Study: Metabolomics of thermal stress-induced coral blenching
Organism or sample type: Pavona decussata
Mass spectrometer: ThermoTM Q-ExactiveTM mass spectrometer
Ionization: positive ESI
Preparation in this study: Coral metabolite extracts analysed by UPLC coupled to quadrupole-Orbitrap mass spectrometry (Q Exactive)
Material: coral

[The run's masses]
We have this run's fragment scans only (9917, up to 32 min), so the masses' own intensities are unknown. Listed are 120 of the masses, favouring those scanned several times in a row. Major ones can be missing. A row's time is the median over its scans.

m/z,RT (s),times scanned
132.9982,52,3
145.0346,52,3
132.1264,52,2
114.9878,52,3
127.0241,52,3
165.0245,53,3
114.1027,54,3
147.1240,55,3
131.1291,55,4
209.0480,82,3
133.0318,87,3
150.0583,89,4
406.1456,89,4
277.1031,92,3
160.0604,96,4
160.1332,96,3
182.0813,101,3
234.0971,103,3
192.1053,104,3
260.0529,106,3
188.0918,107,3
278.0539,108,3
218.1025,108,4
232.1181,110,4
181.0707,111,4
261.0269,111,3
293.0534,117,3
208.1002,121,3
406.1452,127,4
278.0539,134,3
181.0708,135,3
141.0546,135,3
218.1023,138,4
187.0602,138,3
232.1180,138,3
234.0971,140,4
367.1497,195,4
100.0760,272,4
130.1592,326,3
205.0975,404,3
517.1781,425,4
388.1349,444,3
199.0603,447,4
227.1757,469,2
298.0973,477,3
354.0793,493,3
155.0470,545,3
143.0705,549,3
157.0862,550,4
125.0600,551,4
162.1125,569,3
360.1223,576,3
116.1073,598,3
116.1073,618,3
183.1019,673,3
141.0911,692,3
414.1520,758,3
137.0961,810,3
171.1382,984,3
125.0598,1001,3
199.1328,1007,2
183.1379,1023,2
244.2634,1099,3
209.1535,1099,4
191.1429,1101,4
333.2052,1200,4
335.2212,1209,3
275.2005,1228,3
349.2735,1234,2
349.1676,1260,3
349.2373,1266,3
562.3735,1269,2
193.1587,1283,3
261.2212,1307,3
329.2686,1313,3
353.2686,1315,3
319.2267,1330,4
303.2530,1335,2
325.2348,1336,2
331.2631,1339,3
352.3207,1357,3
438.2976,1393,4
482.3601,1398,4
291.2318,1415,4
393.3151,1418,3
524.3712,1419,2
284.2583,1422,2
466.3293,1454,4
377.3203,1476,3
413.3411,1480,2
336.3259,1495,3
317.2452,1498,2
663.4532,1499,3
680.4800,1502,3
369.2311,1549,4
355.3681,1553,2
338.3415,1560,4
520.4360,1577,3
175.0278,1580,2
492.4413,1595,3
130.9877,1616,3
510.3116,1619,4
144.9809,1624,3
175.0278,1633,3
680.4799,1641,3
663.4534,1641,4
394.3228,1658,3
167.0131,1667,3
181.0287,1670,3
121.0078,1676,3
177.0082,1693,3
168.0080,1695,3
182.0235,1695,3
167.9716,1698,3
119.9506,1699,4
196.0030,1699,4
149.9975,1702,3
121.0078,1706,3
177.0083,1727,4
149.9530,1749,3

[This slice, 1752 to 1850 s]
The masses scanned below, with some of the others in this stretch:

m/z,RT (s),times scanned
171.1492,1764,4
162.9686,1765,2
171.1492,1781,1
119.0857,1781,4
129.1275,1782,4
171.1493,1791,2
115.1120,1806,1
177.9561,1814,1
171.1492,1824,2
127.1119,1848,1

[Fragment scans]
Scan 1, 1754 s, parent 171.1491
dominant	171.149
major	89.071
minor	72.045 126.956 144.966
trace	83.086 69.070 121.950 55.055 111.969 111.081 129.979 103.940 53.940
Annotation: Likely formula C9H18N2O ([M+H]+, ion C9H19N2O+). Estimated probability 0.91.

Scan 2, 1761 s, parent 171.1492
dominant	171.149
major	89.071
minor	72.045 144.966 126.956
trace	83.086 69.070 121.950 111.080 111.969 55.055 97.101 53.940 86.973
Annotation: Likely formula C9H18N2O ([M+H]+, ion C9H19N2O+). Estimated probability 0.91.

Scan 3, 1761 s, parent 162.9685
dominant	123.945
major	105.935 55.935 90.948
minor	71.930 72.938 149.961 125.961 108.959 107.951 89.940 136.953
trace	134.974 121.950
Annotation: Reads as inorganic or metal-containing ion. Estimated probability 0.80.

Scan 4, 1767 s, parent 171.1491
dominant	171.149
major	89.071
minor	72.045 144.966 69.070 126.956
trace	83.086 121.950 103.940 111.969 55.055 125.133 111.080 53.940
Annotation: Likely formula C9H18N2O ([M+H]+, ion C9H19N2O+). Estimated probability 0.91.

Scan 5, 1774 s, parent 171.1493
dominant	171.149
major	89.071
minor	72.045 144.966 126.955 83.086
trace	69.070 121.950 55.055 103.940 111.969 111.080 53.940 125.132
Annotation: Likely formula C9H18N2O ([M+H]+, ion C9H19N2O+). Estimated probability 0.91.

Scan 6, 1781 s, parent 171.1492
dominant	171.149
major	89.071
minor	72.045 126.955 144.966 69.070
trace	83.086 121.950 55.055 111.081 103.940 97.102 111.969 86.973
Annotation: Assigned ions: 89.071 C3H9N2O+, 83.086 C6H11+, 72.045 C3H6NO+, 69.070 C5H9+. Likely formula C9H18N2O ([M+H]+, ion C9H19N2O+). Estimated probability 0.91.

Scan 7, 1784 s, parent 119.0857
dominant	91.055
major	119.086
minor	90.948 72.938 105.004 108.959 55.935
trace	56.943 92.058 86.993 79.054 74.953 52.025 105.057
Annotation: Losses from the precursor: C2H4 to 91.055. Low-mass fragments fit 91.055 C7H7+. Possible markers: 91.055 (benzyl or tropylium). Tentative formulas, best first: C9H11+ 0.15. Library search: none.

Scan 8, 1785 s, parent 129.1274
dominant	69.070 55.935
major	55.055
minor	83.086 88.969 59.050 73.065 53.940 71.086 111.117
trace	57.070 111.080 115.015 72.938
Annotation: Likely formula C8H16O ([M+H]+, ion C8H17O+). Estimated probability 0.98.
Chance of each structure for C8H16O [M+H]+:
1-Octen-3-ol, C=CC(O)CCCCC, p=31%
2-Ethylhexanal, CCCCC(C=O)CC, p=5%
none of these, p=64%

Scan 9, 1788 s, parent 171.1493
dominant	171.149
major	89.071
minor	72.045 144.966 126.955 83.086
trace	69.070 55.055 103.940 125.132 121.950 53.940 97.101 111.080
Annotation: Likely formula C9H18N2O ([M+H]+, ion C9H19N2O+). Estimated probability 0.91.

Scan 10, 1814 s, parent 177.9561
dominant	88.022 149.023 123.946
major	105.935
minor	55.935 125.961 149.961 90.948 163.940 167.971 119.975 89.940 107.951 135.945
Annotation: Reads as inorganic or metal-containing ion. Estimated probability 0.65.

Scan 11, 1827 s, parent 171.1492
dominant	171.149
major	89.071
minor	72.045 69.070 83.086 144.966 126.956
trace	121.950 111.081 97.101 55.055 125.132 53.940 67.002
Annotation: Peaks explained: 89.071 C3H9N2O+, 72.045 C3H6NO+, 69.070 C5H9+. Likely formula C9H18N2O ([M+H]+, ion C9H19N2O+). Estimated probability 0.89.
Chance of each structure for C9H18N2O [M+H]+:
3-Cyclohexyl-1,1-dimethylurea, CN(C)C(=O)NC1CCCCC1, p=48%
none of these, p=52%

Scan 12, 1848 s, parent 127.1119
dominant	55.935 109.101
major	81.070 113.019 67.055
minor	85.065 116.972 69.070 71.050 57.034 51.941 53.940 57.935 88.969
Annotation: Losses from the precursor: H2O to 109.101, C3H6 to 85.065, C2H6O to 81.070, C4H8 to 71.050. Assigned product ions: 109.101 C8H13+, 81.070 C6H9+, 67.055 C5H7+. Likely formula C8H14O ([M+H]+, ion C8H15O+). Estimated probability 0.89.
Chance of each structure for C8H14O [M+H]+:
Oct-1-en-3-one, C=CC(=O)CCCCC, p=28%
5-Methyl-5-hepten-2-one, CC=C(C)CCC(C)=O, p=7%
4-methylhept-3-enal, CCCC(C)=CCC=O, p=5%
2-Propan-2-ylcyclopentan-1-one, CC(C)C1CCCC1=O, p=3%
none of these, p=57%

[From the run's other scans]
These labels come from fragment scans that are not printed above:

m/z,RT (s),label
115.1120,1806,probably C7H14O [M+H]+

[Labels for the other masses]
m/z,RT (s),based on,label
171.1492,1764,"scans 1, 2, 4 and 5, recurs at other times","probably C9H18N2O [M+H]+ (perhaps background, or a peak's tail)"
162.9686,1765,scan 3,probably an inorganic or metal-containing ion
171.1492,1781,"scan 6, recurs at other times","probably C9H18N2O [M+H]+ (perhaps background, or a peak's tail)"
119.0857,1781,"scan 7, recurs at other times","unknown (perhaps background, or a peak's tail)"
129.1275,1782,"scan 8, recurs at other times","probably C8H16O [M+H]+ (perhaps background, or a peak's tail)"
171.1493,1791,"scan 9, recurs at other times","probably C9H18N2O [M+H]+ (perhaps background, or a peak's tail)"
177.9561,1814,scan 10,probably an inorganic or metal-containing ion
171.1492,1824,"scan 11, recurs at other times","probably C9H18N2O [M+H]+ (perhaps background, or a peak's tail)"
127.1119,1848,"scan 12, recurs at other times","probably C8H14O [M+H]+ (perhaps background, or a peak's tail)"